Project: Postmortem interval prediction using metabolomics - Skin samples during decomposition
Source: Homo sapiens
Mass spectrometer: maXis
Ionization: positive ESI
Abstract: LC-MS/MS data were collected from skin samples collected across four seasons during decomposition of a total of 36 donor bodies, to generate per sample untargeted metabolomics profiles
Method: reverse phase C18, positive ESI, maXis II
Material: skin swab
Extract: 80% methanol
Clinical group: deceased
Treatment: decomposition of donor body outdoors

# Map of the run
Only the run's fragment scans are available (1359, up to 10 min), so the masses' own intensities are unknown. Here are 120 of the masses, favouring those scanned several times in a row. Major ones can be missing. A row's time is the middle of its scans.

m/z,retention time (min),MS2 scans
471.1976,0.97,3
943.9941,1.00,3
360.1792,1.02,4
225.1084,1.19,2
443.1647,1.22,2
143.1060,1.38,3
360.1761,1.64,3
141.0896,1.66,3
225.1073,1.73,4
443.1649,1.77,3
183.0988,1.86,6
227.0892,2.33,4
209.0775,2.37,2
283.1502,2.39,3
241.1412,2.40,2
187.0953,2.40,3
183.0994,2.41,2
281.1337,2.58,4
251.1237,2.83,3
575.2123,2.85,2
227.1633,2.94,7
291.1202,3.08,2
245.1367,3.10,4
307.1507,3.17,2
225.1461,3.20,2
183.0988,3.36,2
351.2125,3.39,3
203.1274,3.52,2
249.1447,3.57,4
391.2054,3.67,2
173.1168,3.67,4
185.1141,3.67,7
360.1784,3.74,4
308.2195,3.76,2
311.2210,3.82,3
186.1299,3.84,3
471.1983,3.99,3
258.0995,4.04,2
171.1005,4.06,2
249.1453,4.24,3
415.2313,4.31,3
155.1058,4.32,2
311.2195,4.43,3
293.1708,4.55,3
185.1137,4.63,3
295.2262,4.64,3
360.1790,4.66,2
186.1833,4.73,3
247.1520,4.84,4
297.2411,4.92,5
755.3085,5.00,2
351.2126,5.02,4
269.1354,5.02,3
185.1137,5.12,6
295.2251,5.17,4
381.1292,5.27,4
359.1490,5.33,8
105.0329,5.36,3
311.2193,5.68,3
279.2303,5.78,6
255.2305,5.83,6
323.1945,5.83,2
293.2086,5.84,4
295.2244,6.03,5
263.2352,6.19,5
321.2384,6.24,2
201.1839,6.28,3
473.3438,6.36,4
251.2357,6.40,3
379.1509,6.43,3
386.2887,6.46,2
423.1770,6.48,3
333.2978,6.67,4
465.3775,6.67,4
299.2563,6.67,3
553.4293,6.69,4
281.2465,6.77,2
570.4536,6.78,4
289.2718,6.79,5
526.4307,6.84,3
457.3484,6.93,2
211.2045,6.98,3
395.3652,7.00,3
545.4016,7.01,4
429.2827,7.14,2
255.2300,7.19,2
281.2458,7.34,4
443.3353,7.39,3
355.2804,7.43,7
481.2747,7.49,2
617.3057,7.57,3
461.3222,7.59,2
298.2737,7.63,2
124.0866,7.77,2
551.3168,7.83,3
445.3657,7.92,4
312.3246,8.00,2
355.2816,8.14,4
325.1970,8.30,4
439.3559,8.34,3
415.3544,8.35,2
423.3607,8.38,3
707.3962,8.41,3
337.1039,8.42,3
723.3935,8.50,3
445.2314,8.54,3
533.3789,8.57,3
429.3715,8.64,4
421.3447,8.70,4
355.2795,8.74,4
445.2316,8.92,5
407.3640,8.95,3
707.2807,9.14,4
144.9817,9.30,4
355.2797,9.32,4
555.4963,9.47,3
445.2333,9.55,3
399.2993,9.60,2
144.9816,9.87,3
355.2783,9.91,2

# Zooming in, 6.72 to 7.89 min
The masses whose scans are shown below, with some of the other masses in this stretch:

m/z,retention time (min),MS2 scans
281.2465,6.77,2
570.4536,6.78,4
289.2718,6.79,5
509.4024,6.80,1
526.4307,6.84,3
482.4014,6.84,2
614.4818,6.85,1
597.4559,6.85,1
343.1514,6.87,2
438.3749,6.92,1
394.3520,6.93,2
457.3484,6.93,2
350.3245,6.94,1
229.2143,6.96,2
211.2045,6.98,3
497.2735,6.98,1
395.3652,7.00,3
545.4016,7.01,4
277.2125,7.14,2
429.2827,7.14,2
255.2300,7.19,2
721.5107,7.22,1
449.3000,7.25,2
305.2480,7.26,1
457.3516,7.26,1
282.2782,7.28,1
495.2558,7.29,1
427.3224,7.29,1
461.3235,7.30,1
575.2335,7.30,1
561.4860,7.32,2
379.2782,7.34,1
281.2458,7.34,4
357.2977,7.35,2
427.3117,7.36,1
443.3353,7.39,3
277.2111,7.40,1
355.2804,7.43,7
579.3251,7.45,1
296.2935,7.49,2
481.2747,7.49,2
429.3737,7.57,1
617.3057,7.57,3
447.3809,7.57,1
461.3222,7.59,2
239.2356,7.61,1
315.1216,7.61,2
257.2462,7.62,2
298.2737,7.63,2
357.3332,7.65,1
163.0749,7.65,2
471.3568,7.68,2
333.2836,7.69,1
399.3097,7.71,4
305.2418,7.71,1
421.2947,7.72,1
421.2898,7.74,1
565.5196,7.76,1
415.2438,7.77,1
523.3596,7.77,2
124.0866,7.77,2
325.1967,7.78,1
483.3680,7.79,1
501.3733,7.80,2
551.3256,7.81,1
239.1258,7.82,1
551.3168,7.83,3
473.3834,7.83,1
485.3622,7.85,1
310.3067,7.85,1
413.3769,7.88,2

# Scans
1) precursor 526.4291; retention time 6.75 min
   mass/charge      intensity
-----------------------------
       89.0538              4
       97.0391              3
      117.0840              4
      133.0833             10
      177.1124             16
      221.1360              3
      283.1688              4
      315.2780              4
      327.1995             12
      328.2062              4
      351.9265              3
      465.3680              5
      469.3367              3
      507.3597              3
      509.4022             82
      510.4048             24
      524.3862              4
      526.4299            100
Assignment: Best ion formula, uncertain: C27H60NO8+. This ion alone may not settle the call. Estimated probability 0.75.
Peak formulas, by exact mass: 526.4299 C27H60NO8+ (precursor) | 509.4022 C27H57O8+ (loss of NH3) | 327.1995 C14H31O8+

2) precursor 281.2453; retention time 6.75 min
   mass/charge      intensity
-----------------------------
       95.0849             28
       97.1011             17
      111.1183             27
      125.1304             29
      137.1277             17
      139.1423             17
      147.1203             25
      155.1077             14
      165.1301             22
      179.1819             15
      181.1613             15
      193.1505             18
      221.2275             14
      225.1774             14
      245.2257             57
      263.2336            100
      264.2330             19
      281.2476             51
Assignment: Composition C18H33O2+; not identified further. Much of the strong signal is not assigned to this ion.

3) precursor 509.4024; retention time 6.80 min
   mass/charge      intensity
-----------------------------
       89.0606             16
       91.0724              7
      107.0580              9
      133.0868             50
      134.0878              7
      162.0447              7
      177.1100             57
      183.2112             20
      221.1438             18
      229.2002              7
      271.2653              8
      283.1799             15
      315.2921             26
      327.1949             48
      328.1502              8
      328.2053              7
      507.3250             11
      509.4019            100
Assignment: Best ion formula, uncertain: C27H57O8+. A better scan would help confirm this.

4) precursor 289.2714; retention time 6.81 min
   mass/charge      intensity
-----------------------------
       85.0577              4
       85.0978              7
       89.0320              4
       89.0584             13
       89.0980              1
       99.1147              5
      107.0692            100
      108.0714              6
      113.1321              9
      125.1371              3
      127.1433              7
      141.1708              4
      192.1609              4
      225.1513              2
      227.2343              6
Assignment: Likely formula C17H36O3 ([M+H]+, ion C17H37O3+). A better scan would help confirm this. Estimated probability 0.89.
Peak formulas, by exact mass: 113.1321 C8H17+ | 107.0692 C4H11O3+
Structure candidates for C17H36O3 [M+H]+, most likely first: 2-(2-tridecoxyethoxy)ethanol, CCCCCCCCCCCCCOCCOCCO 0.10 | something else 0.90

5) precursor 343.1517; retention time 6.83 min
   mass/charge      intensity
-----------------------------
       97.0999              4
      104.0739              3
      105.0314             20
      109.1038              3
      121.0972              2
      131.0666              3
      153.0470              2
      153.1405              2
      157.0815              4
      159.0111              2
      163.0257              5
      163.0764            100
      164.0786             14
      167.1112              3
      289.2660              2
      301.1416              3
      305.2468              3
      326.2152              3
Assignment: [M+H]+ of C20H22O5, probably Di(propylene glycol) dibenzoate, CC(COCC(C)OC(=O)c1ccccc1)OC(=O)c1ccccc1. A better scan would help confirm this. Estimated probability 0.76.
Peak formulas, by exact mass: 163.0764 C10H11O2+ | 97.0999 C7H13+
Structure candidates for C20H22O5 [M+H]+, most likely first: Di(propylene glycol) dibenzoate, CC(COCC(C)OC(=O)c1ccccc1)OC(=O)c1ccccc1 0.76 | something else 0.24

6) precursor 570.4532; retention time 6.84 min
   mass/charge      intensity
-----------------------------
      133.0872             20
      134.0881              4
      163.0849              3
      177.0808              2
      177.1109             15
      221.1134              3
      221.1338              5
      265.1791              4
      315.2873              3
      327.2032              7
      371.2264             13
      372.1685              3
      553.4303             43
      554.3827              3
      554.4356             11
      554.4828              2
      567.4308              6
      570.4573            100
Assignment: Best ion formula, uncertain: C29H64NO9+. This ion alone may not settle the call. Estimated probability 0.63.
Peak formulas, by exact mass: 570.4573 C29H64NO9+ (precursor) | 553.4303 C29H61O9+ (loss of NH3) | 371.2264 C16H35O9+ | 327.2032 C14H31O8+ | 265.1791 C16H25O3+ | 221.1338 C17H17+ | 177.1109 C8H17O4+ | 133.0872 C6H13O3+

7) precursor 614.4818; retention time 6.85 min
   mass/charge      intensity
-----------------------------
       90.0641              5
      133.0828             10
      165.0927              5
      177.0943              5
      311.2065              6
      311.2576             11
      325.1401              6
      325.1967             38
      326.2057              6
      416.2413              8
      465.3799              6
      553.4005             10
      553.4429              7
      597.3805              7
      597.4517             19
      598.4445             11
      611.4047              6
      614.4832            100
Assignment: Best ion formula, uncertain: C31H68NO10+. A better scan would help confirm this.

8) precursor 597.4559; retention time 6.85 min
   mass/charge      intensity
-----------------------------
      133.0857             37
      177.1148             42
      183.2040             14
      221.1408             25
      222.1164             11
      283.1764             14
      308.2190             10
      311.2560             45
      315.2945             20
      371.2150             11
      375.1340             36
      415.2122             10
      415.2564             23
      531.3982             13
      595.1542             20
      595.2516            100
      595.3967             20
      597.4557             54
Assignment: Best ion formula, uncertain: C31H65O10+. Much of the strong signal is not assigned to this ion.

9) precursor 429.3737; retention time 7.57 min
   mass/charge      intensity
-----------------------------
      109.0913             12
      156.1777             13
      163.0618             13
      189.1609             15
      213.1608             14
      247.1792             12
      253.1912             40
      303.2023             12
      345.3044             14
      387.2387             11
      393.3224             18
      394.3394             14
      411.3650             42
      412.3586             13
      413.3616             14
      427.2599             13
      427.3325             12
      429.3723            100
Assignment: Best ion formula, uncertain: C29H49O2+. A better scan would help confirm this. Much of the strong signal is not assigned to this ion.

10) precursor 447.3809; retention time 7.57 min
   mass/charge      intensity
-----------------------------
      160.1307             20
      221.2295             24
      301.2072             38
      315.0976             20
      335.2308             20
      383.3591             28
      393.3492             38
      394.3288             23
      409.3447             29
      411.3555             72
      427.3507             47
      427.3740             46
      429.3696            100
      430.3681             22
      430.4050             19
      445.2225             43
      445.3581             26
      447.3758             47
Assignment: Best ion formula, uncertain: C29H51O3+. Much of the strong signal is not assigned to this ion.

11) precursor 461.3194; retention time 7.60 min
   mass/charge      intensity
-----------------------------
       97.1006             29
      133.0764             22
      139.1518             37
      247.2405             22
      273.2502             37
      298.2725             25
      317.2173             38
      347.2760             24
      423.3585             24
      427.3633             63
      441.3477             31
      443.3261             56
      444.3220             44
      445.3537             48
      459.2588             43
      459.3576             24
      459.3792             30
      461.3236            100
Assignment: Best ion formula, uncertain: C28H45O5+. A better scan would help confirm this. Much of the strong signal is not assigned to this ion.

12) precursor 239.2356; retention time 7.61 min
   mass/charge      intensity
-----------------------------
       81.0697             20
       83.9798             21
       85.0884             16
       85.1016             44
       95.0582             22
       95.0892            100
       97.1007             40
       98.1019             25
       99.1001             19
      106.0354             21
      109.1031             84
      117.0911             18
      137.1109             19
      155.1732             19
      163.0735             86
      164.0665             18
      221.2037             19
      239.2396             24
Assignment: Composition C16H31O+; not identified further. A better scan would help confirm this. Much of the strong signal is not assigned to this ion.

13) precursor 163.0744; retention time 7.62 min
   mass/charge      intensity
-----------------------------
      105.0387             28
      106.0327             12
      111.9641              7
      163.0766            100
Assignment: Composition C10H11O2+; not identified further. A better scan would help confirm this.

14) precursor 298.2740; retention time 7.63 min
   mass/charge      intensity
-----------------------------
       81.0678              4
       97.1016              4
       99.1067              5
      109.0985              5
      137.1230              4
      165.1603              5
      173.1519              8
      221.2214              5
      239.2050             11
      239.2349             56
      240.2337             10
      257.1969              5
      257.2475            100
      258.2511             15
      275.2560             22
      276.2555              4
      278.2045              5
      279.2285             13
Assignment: Composition C18H36NO2+; not identified further. A better scan would help confirm this. Estimated probability 0.92.
Peak formulas, by exact mass: 257.2475 C16H33O2+ (loss of C2H3N) | 240.2337 C15H30NO+ (loss of C3H6O) | 239.2349 C16H31O+ (loss of C2H5NO) | 173.1519 C10H21O2+ | 97.1016 C7H13+

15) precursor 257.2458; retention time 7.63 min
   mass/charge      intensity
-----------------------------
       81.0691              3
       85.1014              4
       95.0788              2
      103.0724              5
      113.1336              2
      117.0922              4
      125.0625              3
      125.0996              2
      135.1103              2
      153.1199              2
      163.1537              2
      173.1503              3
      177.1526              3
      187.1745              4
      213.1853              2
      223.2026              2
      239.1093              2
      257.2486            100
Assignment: Composition C16H33O2+; not identified further. A better scan would help confirm this.

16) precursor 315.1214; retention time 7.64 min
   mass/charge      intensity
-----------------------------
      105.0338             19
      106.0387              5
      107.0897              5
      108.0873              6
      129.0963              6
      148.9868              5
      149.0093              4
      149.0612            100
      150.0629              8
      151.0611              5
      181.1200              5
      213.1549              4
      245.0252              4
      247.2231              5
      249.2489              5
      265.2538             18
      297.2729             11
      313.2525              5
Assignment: [M+H]+ of C18H18O5, probably Diethylene glycol dibenzoate, O=C(OCCOCCOC(=O)c1ccccc1)c1ccccc1. Estimated probability 0.79.
Peak formulas, by exact mass: 151.0611 C5H11O5+ | 149.0612 C9H9O2+ | 105.0338 C7H5O+ benzoyl
Structure candidates for C18H18O5 [M+H]+, most likely first: Diethylene glycol dibenzoate, O=C(OCCOCCOC(=O)c1ccccc1)c1ccccc1 0.79 | something else 0.21

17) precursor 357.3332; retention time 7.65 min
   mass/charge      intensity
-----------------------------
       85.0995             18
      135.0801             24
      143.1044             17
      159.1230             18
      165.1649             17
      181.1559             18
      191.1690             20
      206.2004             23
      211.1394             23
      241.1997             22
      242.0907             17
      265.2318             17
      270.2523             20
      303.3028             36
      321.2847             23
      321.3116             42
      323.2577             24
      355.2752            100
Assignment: Best ion formula, uncertain: C22H45O3+. A better scan would help confirm this. Much of the strong signal is not assigned to this ion.

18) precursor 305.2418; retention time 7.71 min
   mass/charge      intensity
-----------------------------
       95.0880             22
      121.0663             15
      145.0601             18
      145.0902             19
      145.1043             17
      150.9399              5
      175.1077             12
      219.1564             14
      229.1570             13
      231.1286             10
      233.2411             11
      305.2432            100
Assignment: Composition C18H34NaO2+; not identified further. This ion alone may not settle the call.

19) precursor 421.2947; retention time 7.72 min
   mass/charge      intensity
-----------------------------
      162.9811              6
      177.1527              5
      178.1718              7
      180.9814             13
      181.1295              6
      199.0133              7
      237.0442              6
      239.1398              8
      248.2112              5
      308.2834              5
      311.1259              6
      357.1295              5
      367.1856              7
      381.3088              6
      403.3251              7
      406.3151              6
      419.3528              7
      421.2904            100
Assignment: Best ion formula, uncertain: C23H42NaO5+. This ion alone may not settle the call.

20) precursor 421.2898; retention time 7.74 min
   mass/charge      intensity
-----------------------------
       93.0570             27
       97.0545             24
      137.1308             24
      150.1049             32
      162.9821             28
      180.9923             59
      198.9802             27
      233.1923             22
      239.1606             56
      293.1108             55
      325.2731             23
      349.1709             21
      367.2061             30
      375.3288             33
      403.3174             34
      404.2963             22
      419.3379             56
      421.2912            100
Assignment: Best ion formula, uncertain: C23H42NaO5+. This ion alone may not settle the call. Much of the strong signal is not assigned to this ion.

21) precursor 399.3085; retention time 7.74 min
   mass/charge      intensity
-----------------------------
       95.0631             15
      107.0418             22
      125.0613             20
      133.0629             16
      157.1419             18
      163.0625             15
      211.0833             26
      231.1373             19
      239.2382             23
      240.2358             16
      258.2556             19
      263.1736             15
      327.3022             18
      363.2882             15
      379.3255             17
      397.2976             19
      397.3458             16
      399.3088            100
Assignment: Best ion formula, uncertain: C23H43O5+. A better scan would help confirm this. Much of the strong signal is not assigned to this ion.

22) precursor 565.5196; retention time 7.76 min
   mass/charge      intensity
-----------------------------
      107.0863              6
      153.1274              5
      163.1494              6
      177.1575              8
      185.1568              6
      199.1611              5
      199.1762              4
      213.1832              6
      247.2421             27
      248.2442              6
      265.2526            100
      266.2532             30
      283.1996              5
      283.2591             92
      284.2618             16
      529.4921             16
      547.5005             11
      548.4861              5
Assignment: Composition C36H69O4+; not identified further. A better scan would help confirm this. Much of the strong signal is not assigned to this ion.

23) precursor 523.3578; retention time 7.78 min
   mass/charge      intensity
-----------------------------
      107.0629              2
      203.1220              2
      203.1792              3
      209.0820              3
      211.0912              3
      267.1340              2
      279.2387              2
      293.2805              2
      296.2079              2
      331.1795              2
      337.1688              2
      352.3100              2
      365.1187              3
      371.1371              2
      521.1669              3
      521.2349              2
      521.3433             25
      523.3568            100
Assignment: Composition C28H52NaO7+; not identified further. This ion alone may not settle the call.

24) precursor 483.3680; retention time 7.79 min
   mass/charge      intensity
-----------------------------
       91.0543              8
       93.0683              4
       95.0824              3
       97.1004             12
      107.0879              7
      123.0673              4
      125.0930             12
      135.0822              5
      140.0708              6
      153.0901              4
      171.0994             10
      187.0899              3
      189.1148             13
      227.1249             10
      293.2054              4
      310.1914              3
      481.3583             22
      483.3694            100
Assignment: Best ion formula, uncertain: C28H51O6+. This ion alone may not settle the call.

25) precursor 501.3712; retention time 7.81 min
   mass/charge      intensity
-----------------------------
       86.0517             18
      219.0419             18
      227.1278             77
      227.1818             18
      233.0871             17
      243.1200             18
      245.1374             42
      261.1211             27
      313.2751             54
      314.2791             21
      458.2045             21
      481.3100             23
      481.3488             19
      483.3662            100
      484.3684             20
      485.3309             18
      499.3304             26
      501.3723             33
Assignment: Best ion formula, uncertain: C28H53O7+. A better scan would help confirm this.

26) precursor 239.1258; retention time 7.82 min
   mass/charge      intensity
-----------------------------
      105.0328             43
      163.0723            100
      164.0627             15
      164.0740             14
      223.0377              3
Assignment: Composition C13H19O4+; not identified further. A better scan would help confirm this. Much of the strong signal is not assigned to this ion.

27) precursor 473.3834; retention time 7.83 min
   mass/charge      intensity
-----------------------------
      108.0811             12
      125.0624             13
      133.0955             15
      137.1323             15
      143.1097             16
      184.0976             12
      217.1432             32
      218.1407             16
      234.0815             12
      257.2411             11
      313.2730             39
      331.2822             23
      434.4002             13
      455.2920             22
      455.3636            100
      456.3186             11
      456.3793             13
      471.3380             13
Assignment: Composition C27H53O6+; not identified further. A better scan would help confirm this. Much of the strong signal is not assigned to this ion.

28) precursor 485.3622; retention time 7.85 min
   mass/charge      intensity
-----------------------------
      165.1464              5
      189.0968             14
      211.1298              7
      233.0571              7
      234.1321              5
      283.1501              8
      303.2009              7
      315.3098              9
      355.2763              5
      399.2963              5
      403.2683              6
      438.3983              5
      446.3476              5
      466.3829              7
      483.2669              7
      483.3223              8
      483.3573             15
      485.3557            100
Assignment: Best ion formula, uncertain: C29H50NaO4+. This ion alone may not settle the call.

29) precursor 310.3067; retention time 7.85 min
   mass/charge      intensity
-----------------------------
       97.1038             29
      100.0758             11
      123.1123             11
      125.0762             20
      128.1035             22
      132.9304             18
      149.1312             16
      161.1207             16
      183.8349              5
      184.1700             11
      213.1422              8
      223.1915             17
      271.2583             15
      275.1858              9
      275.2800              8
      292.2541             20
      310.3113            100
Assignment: Best ion formula, uncertain: C20H40NO+. A better scan would help confirm this.

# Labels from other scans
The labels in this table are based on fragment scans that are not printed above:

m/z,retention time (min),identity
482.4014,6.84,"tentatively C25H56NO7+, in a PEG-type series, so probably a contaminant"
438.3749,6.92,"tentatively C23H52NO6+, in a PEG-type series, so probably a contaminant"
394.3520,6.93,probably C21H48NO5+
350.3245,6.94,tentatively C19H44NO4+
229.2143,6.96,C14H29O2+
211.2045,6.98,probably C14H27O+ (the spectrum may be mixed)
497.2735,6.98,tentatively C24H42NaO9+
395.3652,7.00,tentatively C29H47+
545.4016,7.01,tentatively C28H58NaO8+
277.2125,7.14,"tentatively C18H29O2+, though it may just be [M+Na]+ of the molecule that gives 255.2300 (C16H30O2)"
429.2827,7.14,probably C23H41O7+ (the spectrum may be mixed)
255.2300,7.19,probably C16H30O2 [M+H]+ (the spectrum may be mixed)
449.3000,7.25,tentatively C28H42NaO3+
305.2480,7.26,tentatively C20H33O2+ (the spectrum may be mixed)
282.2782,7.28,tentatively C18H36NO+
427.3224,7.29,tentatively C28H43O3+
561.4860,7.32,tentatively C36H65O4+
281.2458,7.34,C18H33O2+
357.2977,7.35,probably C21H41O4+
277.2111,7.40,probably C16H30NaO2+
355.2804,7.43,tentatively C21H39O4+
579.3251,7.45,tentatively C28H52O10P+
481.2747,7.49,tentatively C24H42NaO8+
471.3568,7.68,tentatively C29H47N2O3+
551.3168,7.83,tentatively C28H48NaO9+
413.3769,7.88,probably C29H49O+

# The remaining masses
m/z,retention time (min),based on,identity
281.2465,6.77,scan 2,probably C18H33O2+ (the spectrum may be mixed)
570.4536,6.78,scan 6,"tentatively C29H64NO9+, in a PEG-type series, so probably a contaminant"
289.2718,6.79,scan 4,"probably C17H36O3 [M+H]+, in a PEG-type series, so probably a contaminant"
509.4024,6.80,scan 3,"tentatively C27H57O8+, in a PEG-type series, so probably a contaminant"
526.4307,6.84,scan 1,"tentatively C27H60NO8+, in a PEG-type series, so probably a contaminant"
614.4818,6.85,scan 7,"tentatively C31H68NO10+, in a PEG-type series, so probably a contaminant"
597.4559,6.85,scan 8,"tentatively C31H65O10+ (the spectrum may be mixed), in a PEG-type series, so probably a contaminant"
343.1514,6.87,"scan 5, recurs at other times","likely Di(propylene glycol) dibenzoate, C20H22O5 [M+H]+, usually a lab contaminant (perhaps background, or a peak's tail)"
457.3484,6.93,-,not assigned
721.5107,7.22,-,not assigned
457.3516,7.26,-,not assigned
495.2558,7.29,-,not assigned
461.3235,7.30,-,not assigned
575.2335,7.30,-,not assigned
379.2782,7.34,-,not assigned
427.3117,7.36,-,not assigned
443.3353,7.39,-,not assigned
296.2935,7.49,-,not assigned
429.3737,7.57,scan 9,tentatively C29H49O2+ (the spectrum may be mixed)
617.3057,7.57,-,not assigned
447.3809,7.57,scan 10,tentatively C29H51O3+ (the spectrum may be mixed)
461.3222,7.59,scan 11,tentatively C28H45O5+ (the spectrum may be mixed)
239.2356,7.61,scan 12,probably C16H31O+ (the spectrum may be mixed)
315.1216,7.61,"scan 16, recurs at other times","likely Diethylene glycol dibenzoate, C18H18O5 [M+H]+, usually a lab contaminant (perhaps background, or a peak's tail)"
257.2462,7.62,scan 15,probably C16H33O2+
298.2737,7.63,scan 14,probably C18H36NO2+
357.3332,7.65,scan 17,tentatively C22H45O3+ (the spectrum may be mixed)
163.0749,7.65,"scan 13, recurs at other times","probably C10H11O2+ (perhaps background, or a peak's tail)"
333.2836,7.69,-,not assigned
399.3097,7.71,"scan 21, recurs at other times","tentatively C23H43O5+ (the spectrum may be mixed) (perhaps background, or a peak's tail)"
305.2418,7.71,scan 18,probably C18H34NaO2+
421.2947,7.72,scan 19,tentatively C23H42NaO5+
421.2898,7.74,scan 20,tentatively C23H42NaO5+ (the spectrum may be mixed)
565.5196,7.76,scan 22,probably C36H69O4+ (the spectrum may be mixed)
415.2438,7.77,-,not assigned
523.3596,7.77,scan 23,probably C28H52NaO7+
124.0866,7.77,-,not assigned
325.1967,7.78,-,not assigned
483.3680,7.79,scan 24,tentatively C28H51O6+
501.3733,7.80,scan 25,tentatively C28H53O7+
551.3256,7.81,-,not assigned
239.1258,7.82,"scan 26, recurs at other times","probably C13H19O4+ (the spectrum may be mixed) (perhaps background, or a peak's tail)"
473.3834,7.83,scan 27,probably C27H53O6+ (the spectrum may be mixed)
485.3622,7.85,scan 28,tentatively C29H50NaO4+
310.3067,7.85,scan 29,tentatively C20H40NO+